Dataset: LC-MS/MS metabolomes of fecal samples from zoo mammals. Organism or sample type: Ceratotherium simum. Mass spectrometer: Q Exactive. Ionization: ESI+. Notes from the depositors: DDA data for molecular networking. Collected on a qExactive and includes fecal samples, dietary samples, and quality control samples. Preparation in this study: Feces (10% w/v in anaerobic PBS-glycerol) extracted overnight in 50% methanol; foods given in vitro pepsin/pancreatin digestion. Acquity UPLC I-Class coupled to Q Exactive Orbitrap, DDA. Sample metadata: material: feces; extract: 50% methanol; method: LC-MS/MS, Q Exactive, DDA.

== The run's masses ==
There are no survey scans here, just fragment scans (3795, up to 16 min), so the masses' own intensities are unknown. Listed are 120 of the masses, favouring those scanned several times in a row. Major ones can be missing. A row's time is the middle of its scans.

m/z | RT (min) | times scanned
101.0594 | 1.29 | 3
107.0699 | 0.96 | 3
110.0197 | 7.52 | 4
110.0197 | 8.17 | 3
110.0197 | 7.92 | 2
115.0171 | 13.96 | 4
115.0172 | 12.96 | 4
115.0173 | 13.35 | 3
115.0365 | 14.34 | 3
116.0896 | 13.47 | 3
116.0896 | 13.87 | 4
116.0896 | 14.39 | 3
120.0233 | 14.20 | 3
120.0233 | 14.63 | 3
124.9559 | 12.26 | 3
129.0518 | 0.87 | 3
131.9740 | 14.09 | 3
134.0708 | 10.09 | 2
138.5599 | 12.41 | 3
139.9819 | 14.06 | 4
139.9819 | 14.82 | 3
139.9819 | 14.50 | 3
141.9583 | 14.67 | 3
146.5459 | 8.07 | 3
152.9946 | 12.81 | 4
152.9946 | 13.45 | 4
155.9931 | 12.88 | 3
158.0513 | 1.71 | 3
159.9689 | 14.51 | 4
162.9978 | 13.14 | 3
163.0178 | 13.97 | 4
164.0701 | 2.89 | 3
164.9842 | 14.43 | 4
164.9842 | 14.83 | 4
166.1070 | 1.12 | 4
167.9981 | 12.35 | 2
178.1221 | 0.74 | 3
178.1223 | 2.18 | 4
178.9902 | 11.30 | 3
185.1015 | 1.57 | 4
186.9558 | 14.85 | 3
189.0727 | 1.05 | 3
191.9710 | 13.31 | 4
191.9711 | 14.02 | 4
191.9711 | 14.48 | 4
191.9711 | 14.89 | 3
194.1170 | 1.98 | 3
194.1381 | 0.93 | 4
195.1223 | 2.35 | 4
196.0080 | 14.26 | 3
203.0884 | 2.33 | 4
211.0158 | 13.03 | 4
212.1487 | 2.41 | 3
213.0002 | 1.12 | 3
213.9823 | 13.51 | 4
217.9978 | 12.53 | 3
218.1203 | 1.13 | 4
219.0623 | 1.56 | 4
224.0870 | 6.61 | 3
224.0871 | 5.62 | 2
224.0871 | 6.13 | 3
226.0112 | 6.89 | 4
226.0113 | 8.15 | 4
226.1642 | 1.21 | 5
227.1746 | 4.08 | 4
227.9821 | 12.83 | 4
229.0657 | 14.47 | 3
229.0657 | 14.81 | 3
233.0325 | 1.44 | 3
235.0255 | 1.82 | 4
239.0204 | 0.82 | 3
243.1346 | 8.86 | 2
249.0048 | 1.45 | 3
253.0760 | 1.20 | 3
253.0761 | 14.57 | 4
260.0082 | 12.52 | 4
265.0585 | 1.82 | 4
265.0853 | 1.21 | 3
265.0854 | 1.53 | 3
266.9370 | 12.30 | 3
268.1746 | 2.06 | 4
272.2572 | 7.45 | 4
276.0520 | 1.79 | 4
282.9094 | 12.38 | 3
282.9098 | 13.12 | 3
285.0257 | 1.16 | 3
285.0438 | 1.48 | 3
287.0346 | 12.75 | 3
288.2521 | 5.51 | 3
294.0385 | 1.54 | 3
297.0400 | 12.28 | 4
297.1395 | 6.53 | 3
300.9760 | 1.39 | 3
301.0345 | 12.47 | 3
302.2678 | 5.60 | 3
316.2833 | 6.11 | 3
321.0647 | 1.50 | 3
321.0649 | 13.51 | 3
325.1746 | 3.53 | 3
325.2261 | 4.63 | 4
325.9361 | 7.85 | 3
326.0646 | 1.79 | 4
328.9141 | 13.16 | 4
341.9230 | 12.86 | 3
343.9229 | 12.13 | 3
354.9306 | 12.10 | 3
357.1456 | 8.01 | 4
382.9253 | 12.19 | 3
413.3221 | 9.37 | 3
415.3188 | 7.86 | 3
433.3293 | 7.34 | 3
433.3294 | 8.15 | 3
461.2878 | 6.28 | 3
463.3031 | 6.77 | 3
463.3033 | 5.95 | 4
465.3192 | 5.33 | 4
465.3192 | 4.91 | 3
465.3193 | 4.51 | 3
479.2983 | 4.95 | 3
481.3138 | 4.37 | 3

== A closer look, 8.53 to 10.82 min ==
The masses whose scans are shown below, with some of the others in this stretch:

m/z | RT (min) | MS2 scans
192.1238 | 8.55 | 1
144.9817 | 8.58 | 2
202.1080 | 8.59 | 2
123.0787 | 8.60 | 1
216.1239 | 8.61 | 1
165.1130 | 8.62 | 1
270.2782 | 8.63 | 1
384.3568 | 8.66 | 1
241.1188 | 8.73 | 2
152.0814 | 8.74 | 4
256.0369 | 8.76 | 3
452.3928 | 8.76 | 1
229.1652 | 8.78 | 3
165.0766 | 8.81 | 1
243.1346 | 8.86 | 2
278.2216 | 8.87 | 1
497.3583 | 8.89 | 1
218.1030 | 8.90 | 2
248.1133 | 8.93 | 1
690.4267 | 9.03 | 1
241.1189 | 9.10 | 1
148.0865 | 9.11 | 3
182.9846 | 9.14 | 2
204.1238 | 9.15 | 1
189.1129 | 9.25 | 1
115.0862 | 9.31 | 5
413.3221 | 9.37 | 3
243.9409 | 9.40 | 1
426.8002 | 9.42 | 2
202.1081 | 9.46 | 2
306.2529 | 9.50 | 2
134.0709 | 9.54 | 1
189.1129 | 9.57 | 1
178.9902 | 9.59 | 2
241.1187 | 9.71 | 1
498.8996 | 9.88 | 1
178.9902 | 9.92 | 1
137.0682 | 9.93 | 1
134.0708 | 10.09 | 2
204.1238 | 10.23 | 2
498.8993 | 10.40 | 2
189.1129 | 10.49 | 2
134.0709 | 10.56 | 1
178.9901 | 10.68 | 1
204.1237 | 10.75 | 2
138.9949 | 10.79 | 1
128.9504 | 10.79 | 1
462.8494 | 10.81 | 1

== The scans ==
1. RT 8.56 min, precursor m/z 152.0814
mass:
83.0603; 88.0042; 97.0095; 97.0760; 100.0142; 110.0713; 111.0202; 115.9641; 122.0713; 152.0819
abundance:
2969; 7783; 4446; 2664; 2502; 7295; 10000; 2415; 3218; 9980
The ion is C7H10N3O+. A better scan would help confirm this.

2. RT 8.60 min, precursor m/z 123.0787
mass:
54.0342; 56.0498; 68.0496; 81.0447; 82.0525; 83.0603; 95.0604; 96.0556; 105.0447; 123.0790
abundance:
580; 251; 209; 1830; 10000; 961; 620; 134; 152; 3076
By mass alone: 95.0604 C5H7N2+, 83.0603 C4H7N2+, 81.0447 C4H5N2+, 54.0342 C3H4N+.

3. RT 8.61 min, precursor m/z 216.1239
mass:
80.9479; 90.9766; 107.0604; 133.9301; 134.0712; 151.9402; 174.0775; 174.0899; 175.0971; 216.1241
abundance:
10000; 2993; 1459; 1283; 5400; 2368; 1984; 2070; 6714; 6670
The ion is C11H14N5+.
Annotated peaks: m/z 107.0604 C6H7N2+; m/z 134.0712 C7H8N3+; m/z 174.0775 C8H8N5+; m/z 174.0899 C9H10N4+•; m/z 175.0971 C9H11N4+; m/z 216.1241 C11H14N5+ precursor

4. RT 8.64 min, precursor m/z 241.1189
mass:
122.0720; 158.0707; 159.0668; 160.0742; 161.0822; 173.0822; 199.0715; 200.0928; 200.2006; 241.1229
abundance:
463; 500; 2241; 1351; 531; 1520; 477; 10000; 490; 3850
Best ion formula, uncertain: C12H13N6+.
Annotated peaks: m/z 122.0720 C6H8N3+; m/z 158.0707 C9H8N3+; m/z 159.0668 C8H7N4+; m/z 160.0742 C8H8N4+•; m/z 161.0822 C8H9N4+; m/z 173.0822 C9H9N4+; m/z 200.0928 C10H10N5+

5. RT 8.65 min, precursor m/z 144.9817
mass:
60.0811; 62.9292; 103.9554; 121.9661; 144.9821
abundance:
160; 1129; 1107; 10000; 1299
Likely inorganic or metal-containing ion.

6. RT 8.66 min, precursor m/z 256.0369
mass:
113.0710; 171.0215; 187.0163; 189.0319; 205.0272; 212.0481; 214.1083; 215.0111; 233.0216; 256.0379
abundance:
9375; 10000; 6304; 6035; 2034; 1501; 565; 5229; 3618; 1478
Mass differences fit CO2 to 212.0481. By mass alone: 113.0710 C5H9N2O+.

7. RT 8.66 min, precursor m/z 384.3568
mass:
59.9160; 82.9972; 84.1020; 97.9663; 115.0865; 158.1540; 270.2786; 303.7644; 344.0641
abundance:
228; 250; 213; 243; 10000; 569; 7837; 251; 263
Candidate ion formulas, none certain: C22H46N3O2+ 0.76. If right, neutral C22H45N3O2, [M+H]+. Assuming C22H46N3O2+: assigned ions: 270.2786 C17H36NO+, 158.1540 C9H20NO+, 115.0865 C5H11N2O+.

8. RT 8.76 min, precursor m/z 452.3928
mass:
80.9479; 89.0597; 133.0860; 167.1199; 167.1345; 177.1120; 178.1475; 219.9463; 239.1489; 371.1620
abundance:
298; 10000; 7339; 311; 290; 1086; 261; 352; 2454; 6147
Tentatively CCCCCCCCCCCCCCOCCOCCOCCOCCOCCO or a related isomer (C24H50O6, [M+NH4]+).
Annotated peaks: m/z 239.1489 C10H23O6+

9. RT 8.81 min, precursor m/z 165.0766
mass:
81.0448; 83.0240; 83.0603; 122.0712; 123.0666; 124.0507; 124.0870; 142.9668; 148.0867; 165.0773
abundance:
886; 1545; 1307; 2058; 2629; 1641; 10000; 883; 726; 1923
Best ion formula, uncertain: C7H9N4O+.

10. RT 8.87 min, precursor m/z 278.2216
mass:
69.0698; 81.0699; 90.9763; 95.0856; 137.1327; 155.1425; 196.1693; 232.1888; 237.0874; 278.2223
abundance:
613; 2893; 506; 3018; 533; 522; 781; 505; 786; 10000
Best ion formula, uncertain: C16H28N3O+.
Annotated peaks: m/z 69.0698 C5H9+; m/z 81.0699 C6H9+; m/z 95.0856 C7H11+; m/z 137.1327 C10H17+; m/z 155.1425 C10H19O+; m/z 196.1693 C12H22NO+; m/z 278.2223 C16H28N3O+ precursor

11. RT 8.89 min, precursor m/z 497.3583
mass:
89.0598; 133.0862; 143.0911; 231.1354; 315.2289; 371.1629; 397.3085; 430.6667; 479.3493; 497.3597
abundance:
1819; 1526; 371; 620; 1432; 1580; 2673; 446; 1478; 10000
C30H50NaO4+; most likely C30H50O4 as [M+Na]+. No structure assigned.
Annotated peaks: m/z 231.1354 C13H20NaO2+; m/z 315.2289 C19H32NaO2+; m/z 479.3493 C30H48NaO3+; m/z 497.3597 C30H50NaO4+ precursor

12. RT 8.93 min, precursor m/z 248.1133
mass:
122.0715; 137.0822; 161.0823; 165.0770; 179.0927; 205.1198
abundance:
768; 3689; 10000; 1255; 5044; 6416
Best ion formula, uncertain: C11H14N5O2+.
Annotated peaks: m/z 122.0715 C6H8N3+; m/z 137.0822 C6H9N4+; m/z 161.0823 C8H9N4+; m/z 165.0770 C7H9N4O+; m/z 179.0927 C8H11N4O+

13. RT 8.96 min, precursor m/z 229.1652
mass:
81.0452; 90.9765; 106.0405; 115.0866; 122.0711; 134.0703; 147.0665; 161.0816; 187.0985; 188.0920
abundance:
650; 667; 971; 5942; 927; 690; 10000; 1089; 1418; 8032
The ion is C10H21N4O2+. A better scan would help confirm this. Some main peaks are unassigned, so the spectrum may be mixed.

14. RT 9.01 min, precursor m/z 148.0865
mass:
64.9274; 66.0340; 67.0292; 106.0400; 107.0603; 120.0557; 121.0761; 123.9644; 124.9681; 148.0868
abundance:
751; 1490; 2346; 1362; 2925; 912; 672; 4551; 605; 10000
The ion is C8H10N3+.
Annotated peaks: m/z 66.0340 C4H4N+; m/z 67.0292 C3H3N2+; m/z 106.0400 C5H4N3+; m/z 107.0603 C6H7N2+; m/z 120.0557 C6H6N3+; m/z 121.0761 C7H9N2+; m/z 148.0868 C8H10N3+ precursor

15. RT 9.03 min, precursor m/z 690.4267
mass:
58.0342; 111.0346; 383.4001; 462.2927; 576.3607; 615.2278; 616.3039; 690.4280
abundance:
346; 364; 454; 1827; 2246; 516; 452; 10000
Best ion formula, uncertain: C35H61N3NaO9+.
Chance of each structure for C35H61N3O9 [M+Na]+: Enniatin A1, CCC(C)C1C(=O)OC(C(C)C)C(=O)N(C)C(C(C)CC)C(=O)OC(C(C)C)C(=O)N(C)C(C(C)C)C(=O)OC(C(C)C)C(=O)N1C: 0.07; Enniatin I, CCC(C)C1OC(=O)C(C(C)C)N(C)C(=O)C(C(C)C)OC(=O)C(C(C)C)N(C)C(=O)C(C(C)CC)OC(=O)C(C(C)C)N(C)C1=O: 0.06; CCC(C)C1NC(=O)C(C(C)CC)NC(=O)C(C(C)C)OC(=O)C(CC(C)C)OC(=O)C(CC(C)C)OC(=O)C(CC(C)C)NC1=O (in silico): 0.05; other: 0.82
Annotated peaks: m/z 383.4001 C24H51N2O+; m/z 462.2927 C23H41N3NaO5+; m/z 576.3607 C29H51N3NaO7+; m/z 690.4280 C35H61N3NaO9+ precursor

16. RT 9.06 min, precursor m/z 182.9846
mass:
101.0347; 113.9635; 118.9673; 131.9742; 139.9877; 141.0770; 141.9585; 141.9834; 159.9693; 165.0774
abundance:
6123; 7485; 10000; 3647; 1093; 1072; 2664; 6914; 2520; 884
Likely inorganic or metal-containing ion.

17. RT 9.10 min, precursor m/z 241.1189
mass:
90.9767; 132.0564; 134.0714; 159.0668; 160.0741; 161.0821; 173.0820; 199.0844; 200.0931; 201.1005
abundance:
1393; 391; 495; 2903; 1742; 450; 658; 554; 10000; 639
Best ion formula, uncertain: C12H13N6+.
Annotated peaks: m/z 134.0714 C7H8N3+; m/z 159.0668 C8H7N4+; m/z 160.0741 C8H8N4+•; m/z 161.0821 C8H9N4+; m/z 173.0820 C9H9N4+; m/z 200.0931 C10H10N5+

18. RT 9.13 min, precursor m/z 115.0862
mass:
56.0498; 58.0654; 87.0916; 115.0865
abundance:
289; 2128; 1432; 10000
[M+H]+ of C5H10N2O; best candidate, uncertain: 1,3-Dimethyl-2-imidazolidinone, CN1CCN(C)C1=O.
Chance of each structure for C5H10N2O [M+H]+: 1,3-Dimethyl-2-imidazolidinone, CN1CCN(C)C1=O: 0.68; 1-methylpiperazin-2-one, CN1CCNCC1=O: 0.07; other: 0.25
Annotated peaks: m/z 56.0498 C3H6N+; m/z 58.0654 C3H8N+; m/z 87.0916 C4H11N2+; m/z 115.0865 C5H11N2O+ precursor

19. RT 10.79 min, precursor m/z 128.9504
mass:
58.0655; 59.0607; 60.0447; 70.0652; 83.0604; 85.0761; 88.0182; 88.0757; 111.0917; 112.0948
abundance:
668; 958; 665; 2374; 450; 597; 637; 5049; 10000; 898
Unknown.

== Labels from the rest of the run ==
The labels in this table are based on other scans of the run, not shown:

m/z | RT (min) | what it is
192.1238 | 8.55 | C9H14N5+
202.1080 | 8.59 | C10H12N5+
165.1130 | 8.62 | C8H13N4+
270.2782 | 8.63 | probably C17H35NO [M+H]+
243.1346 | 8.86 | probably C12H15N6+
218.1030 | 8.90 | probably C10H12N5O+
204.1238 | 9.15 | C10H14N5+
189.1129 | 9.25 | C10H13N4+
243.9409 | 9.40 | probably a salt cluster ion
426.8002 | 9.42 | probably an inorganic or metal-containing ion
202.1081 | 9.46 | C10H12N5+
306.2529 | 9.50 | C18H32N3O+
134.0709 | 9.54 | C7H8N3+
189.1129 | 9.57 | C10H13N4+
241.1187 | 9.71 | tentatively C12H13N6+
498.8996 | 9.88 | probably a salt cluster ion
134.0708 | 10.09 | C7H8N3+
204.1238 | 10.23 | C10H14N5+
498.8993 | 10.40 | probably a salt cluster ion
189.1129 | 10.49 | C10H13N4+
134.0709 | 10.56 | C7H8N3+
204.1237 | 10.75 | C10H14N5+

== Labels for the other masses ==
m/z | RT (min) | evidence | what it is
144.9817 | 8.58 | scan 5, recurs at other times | probably an inorganic or metal-containing ion (perhaps background, or a peak's tail)
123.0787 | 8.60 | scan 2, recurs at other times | not assigned (perhaps background, or a peak's tail)
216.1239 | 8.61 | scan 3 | C11H14N5+
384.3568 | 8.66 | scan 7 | not assigned
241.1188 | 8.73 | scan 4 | tentatively C12H13N6+
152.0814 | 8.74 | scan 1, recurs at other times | probably C7H10N3O+ (perhaps background, or a peak's tail)
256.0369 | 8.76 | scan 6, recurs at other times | not assigned (perhaps background, or a peak's tail)
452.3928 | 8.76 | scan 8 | tentatively CCCCCCCCCCCCCCOCCOCCOCCOCCOCCO or an isomer, C24H50O6 [M+NH4]+, usually a lab contaminant
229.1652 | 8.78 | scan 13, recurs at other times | probably C10H21N4O2+ (the spectrum may be mixed) (perhaps background, or a peak's tail)
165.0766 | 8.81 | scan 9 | tentatively C7H9N4O+
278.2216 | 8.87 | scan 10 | tentatively C16H28N3O+
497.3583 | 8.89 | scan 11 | probably C30H50O4 [M+Na]+
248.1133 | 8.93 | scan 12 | tentatively C11H14N5O2+
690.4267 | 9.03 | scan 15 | tentatively C35H61N3NaO9+
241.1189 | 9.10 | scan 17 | tentatively C12H13N6+
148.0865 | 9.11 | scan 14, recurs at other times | C8H10N3+ (perhaps background, or a peak's tail)
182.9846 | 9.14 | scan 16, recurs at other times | probably an inorganic or metal-containing ion (perhaps background, or a peak's tail)
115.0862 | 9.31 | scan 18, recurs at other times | tentatively 1,3-Dimethyl-2-imidazolidinone, C5H10N2O [M+H]+ (perhaps background, or a peak's tail)
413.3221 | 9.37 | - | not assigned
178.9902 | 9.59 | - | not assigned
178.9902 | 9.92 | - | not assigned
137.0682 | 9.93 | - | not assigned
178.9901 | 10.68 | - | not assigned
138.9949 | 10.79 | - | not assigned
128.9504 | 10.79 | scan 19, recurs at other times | not assigned (perhaps background, or a peak's tail)
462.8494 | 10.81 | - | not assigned